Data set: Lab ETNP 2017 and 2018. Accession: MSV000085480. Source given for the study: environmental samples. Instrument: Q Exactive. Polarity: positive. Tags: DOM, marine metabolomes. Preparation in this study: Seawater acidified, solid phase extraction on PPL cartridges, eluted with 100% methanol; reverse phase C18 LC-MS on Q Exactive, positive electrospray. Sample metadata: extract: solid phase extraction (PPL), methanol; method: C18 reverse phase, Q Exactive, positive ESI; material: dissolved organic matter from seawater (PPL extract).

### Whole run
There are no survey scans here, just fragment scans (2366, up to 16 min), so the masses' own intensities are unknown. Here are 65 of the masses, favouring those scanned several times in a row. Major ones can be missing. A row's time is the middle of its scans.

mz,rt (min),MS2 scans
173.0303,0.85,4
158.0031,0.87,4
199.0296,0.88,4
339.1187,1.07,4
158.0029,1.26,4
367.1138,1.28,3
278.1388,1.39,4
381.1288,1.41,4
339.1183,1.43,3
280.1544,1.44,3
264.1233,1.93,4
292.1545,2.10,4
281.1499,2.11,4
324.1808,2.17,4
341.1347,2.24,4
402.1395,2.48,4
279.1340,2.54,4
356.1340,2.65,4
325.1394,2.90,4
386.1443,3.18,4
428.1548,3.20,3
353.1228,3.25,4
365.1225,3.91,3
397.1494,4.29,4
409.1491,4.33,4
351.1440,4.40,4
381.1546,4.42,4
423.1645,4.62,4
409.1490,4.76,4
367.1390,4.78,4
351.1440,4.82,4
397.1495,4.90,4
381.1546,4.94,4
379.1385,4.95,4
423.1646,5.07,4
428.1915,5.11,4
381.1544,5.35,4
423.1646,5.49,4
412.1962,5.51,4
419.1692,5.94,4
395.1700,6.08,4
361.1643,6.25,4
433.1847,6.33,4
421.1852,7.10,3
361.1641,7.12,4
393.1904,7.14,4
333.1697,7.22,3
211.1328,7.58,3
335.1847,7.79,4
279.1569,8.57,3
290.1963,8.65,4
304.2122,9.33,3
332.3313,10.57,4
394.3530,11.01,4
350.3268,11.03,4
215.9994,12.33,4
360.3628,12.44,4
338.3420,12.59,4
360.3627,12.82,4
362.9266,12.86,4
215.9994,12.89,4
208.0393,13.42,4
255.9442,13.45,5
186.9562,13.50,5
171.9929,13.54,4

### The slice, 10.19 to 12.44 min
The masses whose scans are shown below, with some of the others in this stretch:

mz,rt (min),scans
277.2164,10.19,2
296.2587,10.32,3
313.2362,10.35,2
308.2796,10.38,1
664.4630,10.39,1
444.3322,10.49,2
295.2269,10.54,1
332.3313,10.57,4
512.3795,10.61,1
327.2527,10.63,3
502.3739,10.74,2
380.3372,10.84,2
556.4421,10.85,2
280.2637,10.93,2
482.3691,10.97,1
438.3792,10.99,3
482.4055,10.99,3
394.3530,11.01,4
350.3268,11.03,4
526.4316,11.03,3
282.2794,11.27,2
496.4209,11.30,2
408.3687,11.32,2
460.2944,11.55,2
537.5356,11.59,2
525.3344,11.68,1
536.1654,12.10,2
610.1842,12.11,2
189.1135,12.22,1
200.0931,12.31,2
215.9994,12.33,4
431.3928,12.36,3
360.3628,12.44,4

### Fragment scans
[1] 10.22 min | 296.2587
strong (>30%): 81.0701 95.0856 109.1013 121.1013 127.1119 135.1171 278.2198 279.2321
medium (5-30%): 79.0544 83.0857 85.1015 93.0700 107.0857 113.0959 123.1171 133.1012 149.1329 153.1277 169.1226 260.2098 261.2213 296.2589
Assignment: The ion is C18H34NO2+. Confidence 1.00.
Peak formulas, by exact mass:
  79.0544 C6H7+
  81.0701 C6H9+
  83.0857 C6H11+
  85.1015 C6H13+
  93.0700 C7H9+
  95.0856 C7H11+
  107.0857 C8H11+
  109.1013 C8H13+
  113.0959 C7H13O+
  121.1013 C9H13+
  123.1171 C9H15+
  127.1119 C8H15O+
  133.1012 C10H13+
  135.1171 C10H15+
  149.1329 C11H17+
  153.1277 C10H17O+
  169.1226 C10H17O2+
  261.2213 C18H29O+
  279.2321 C18H31O2+
  296.2589 C18H34NO2+ precursor

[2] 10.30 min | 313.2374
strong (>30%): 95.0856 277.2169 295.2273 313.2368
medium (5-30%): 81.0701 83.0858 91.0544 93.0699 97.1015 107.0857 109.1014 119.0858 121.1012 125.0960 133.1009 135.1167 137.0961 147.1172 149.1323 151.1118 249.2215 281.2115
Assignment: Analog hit: FA 18:2;O3 | [M+H-H2O]+ | delta +2.0157 | +H2. (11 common, 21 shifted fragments) Ion formula C18H33O4+. The link is tentative.
Peak formulas, by exact mass:
  81.0701 C6H9+
  83.0858 C6H11+
  91.0544 C7H7+
  93.0699 C7H9+
  95.0856 C7H11+
  97.1015 C7H13+
  107.0857 C8H11+
  109.1014 C8H13+
  119.0858 C9H11+
  121.1012 C9H13+
  125.0960 C8H13O+
  133.1009 C10H13+
  135.1167 C10H15+
  137.0961 C9H13O+
  147.1172 C11H15+
  149.1323 C11H17+
  151.1118 C10H15O+
  277.2169 C18H29O2+
  295.2273 C18H31O3+
  313.2368 C18H33O4+ precursor

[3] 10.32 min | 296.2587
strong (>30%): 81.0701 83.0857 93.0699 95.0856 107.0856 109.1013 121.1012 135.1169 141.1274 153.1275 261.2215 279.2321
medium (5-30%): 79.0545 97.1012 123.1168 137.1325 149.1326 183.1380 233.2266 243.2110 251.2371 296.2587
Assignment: The ion is C18H34NO2+. Confidence 1.00.
Peak formulas, by exact mass:
  79.0545 C6H7+
  81.0701 C6H9+
  83.0857 C6H11+
  93.0699 C7H9+
  95.0856 C7H11+
  97.1012 C7H13+
  107.0856 C8H11+
  109.1013 C8H13+
  121.1012 C9H13+
  123.1168 C9H15+
  135.1169 C10H15+
  137.1325 C10H17+
  141.1274 C9H17O+
  149.1326 C11H17+
  153.1275 C10H17O+
  183.1380 C11H19O2+
  233.2266 C17H29+
  243.2110 C18H27+
  251.2371 C17H31O+
  261.2215 C18H29O+
  279.2321 C18H31O2+
  296.2587 C18H34NO2+ precursor

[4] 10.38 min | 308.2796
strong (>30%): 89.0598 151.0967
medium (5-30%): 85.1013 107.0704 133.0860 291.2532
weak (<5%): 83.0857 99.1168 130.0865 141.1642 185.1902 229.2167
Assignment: Tentatively 2-[2-(2-decoxyethoxy)ethoxy]ethanol, CCCCCCCCCCOCCOCCOCCO or a related isomer (C16H34O4, [M+NH4]+). Confidence 0.56. Class: Organooxygen compounds.
Peak formulas, by exact mass:
  85.1013 C6H13+
  107.0704 C4H11O3+
  151.0967 C6H15O4+
  291.2532 C16H35O4+

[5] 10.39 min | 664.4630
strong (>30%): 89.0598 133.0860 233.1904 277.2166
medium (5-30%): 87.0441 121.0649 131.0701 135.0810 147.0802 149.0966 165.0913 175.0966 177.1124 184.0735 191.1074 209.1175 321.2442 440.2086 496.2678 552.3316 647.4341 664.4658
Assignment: Likely formula C34H62O11 ([M+NH4]+, ion C34H66NO11+). Confidence 0.96.
Ranked candidates for C34H62O11 [M+NH4]+:
  Oxtoxynol-10, CC(C)(C)CC(C)(C)c1ccc(OCCOCCOCCOCCOCCOCCOCCOCCOCCOCCO)cc1 (48%)
  CCCCCCCCc1ccc(OCCOCCOCCOCCOCCOCCOCCOCCOCCOCCO)cc1 (10%)
  something else (42%)
Peak formulas, by exact mass:
  87.0441 C4H7O2+
  89.0598 C4H9O2+
  121.0649 C8H9O+
  131.0701 C6H11O3+
  133.0860 C6H13O3+
  135.0810 C9H11O+
  147.0802 C10H11O+
  149.0966 C10H13O+
  165.0913 C10H13O2+
  175.0966 C8H15O4+
  177.1124 C8H17O4+
  191.1074 C12H15O2+
  209.1175 C12H17O3+
  233.1904 C16H25O+
  277.2166 C18H29O2+
  664.4658 C34H66NO11+ precursor

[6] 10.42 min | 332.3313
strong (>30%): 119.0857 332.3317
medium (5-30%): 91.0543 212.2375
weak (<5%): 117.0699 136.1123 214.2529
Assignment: The ion is C23H42N+. Confidence 1.00. Class: Benzene and substituted derivatives.
Peak formulas, by exact mass:
  91.0543 C7H7+
  119.0857 C9H11+
  212.2375 C14H30N+
  332.3317 C23H42N+ precursor

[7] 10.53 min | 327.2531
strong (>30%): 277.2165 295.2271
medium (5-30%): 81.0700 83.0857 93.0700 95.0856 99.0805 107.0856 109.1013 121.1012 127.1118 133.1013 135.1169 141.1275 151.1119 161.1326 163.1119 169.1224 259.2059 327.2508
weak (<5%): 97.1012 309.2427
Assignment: Likely formula C19H34O4 ([M+H]+, ion C19H35O4+). Confidence 0.99. Class: Fatty Acyls.
Ranked candidates for C19H34O4 [M+H]+:
  CCCCCC(=O)CCCC(=O)CCCCCCCC(=O)OC (in silico) (9%)
  methyl 9,12-dioxooctadecanoate, CCCCCCC(=O)CCC(=O)CCCCCCCC(=O)OC (7%)
  something else (84%)
Peak formulas, by exact mass:
  81.0700 C6H9+
  83.0857 C6H11+
  93.0700 C7H9+
  95.0856 C7H11+
  97.1012 C7H13+
  99.0805 C6H11O+
  107.0856 C8H11+
  109.1013 C8H13+
  121.1012 C9H13+
  127.1118 C8H15O+
  133.1013 C10H13+
  135.1169 C10H15+
  141.1275 C9H17O+
  151.1119 C10H15O+
  161.1326 C12H17+
  163.1119 C11H15O+
  169.1224 C10H17O2+
  259.2059 C18H27O+
  277.2165 C18H29O2+
  295.2271 C18H31O3+
  309.2427 C19H33O3+
  327.2508 C19H35O4+ precursor

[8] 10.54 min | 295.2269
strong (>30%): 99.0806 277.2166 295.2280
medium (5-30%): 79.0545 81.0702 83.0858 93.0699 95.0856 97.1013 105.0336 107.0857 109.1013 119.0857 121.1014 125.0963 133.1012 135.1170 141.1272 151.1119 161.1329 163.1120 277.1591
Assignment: The ion is C18H31O3+. Confidence 1.00.
Peak formulas, by exact mass:
  79.0545 C6H7+
  81.0702 C6H9+
  83.0858 C6H11+
  93.0699 C7H9+
  95.0856 C7H11+
  97.1013 C7H13+
  99.0806 C6H11O+
  105.0336 C7H5O+
  107.0857 C8H11+
  109.1013 C8H13+
  119.0857 C9H11+
  121.1014 C9H13+
  125.0963 C8H13O+
  133.1012 C10H13+
  135.1170 C10H15+
  141.1272 C9H17O+
  151.1119 C10H15O+
  161.1329 C12H17+
  163.1120 C11H15O+
  277.2166 C18H29O2+
  295.2280 C18H31O3+ precursor

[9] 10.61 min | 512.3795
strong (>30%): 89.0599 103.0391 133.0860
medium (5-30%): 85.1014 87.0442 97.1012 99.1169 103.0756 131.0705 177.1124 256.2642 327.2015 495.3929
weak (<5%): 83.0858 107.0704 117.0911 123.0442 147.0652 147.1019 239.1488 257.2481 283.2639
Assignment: Likely formula C25H50O9 ([M+NH4]+, ion C25H54NO9+). Confidence 0.95.
Ranked candidates for C25H50O9 [M+NH4]+:
  CCCCCCCCCCCOCCOCCOCCOCCOCCOCCOCC(=O)O (43%)
  something else (57%)
Peak formulas, by exact mass:
  85.1014 C6H13+
  87.0442 C4H7O2+
  89.0599 C4H9O2+
  97.1012 C7H13+
  99.1169 C7H15+
  103.0391 C4H7O3+
  103.0756 C5H11O2+
  117.0911 C6H13O2+
  123.0442 C7H7O2+
  131.0705 C6H11O3+
  133.0860 C6H13O3+
  147.0652 C6H11O4+
  177.1124 C8H17O4+
  256.2642 C16H34NO+
  327.2015 C14H31O8+

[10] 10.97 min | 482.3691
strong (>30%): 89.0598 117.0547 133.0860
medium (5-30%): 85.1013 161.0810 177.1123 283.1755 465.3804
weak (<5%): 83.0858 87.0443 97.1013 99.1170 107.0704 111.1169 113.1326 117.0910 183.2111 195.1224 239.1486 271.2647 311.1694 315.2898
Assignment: Likely formula C24H48O8 ([M+NH4]+, ion C24H52NO8+). Confidence 0.97. Class: Carboxylic acids and derivatives.
Ranked candidates for C24H48O8 [M+NH4]+:
  CCCCCCCCCCCOCCOCCOCCOCCOCCOCC(=O)OC (in silico) (17%)
  something else (83%)
Peak formulas, by exact mass:
  85.1013 C6H13+
  89.0598 C4H9O2+
  99.1170 C7H15+
  117.0547 C5H9O3+
  133.0860 C6H13O3+
  161.0810 C7H13O4+
  177.1123 C8H17O4+
  283.1755 C12H27O7+
  311.1694 C13H27O8+

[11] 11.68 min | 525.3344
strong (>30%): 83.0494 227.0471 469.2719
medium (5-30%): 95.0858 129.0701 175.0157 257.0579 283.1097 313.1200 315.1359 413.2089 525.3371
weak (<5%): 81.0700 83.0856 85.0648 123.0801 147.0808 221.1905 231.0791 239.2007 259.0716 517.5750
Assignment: Tentative composition C29H50O6P+. Another ion of the same compound would help confirm this. Confidence 0.79.
Peak formulas, by exact mass:
  83.0494 C5H7O+
  95.0858 C7H11+
  129.0701 C10H9+
  147.0808 C10H11O+
  175.0157 C6H8O4P+
  227.0471 C10H12O4P+
  231.0791 C10H16O4P+
  257.0579 C11H14O5P+
  283.1097 C14H20O4P+
  313.1200 C15H22O5P+
  315.1359 C15H24O5P+
  413.2089 C21H34O6P+
  469.2719 C25H42O6P+
  525.3371 C29H50O6P+ precursor

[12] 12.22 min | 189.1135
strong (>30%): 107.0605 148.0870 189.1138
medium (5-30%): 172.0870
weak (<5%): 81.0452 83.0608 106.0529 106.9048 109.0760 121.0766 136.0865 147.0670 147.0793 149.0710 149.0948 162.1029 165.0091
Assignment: The ion is C10H13N4+. Confidence 0.99.
Peak formulas, by exact mass:
  107.0605 C6H7N2+
  148.0870 C8H10N3+
  172.0870 C10H10N3+
  189.1138 C10H13N4+ precursor

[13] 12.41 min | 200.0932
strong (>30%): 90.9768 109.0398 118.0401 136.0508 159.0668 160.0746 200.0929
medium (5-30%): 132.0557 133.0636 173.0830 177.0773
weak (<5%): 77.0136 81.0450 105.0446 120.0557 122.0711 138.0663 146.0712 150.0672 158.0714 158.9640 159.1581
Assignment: The ion is C10H10N5+. Confidence 0.93.
Peak formulas, by exact mass:
  118.0401 C6H4N3+
  132.0557 C7H6N3+
  133.0636 C7H7N3+•
  159.0668 C8H7N4+
  160.0746 C8H8N4+•
  173.0830 C9H9N4+
  200.0929 C10H10N5+ precursor

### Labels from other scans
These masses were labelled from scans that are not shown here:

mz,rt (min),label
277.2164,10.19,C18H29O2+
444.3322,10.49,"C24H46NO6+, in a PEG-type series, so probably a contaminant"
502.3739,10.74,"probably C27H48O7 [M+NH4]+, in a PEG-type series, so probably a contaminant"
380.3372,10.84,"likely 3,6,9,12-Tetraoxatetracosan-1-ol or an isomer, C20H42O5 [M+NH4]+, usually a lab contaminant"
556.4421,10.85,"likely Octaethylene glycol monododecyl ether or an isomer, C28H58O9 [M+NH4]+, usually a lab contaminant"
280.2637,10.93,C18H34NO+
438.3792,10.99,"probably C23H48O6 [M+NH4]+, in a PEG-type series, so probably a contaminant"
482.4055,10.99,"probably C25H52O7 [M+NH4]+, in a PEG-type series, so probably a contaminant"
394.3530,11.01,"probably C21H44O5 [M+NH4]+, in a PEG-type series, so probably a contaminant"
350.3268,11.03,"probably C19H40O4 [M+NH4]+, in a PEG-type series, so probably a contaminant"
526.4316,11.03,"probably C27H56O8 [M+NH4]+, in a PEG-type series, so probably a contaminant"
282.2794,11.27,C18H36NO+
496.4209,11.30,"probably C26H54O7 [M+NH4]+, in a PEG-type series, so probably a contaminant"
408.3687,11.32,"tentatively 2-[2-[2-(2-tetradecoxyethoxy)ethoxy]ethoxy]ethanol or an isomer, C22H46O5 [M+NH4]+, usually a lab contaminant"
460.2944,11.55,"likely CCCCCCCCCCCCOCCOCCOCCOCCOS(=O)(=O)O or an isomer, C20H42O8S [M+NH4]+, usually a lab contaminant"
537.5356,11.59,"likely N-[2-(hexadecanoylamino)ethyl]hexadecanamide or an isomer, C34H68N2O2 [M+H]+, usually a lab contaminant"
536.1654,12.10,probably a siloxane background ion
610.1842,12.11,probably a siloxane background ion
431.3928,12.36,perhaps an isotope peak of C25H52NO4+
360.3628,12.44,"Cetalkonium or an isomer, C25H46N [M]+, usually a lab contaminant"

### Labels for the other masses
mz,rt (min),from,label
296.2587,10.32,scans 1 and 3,C18H34NO2+
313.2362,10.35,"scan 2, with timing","C18H33O4+, though it may just be [M+Na]+ of the molecule that gives 308.2796 (tentatively 2-[2-(2-decoxyethoxy)ethoxy]ethanol or an isomer), usually a lab contaminant"
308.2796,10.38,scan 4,"tentatively 2-[2-(2-decoxyethoxy)ethoxy]ethanol or an isomer, C16H34O4 [M+NH4]+, usually a lab contaminant"
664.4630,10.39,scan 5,"probably C34H62O11 [M+NH4]+, in a PEG-type series, so probably a contaminant"
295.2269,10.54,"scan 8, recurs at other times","C18H31O3+ (perhaps background, or a peak's tail)"
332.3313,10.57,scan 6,C23H42N+
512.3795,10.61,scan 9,probably C25H50O9 [M+NH4]+
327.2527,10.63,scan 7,probably C19H34O4 [M+H]+
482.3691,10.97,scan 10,probably C24H48O8 [M+NH4]+
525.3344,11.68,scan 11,tentatively C29H50O6P+
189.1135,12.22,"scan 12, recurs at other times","C10H13N4+ (perhaps background, or a peak's tail)"
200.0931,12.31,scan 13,C10H10N5+
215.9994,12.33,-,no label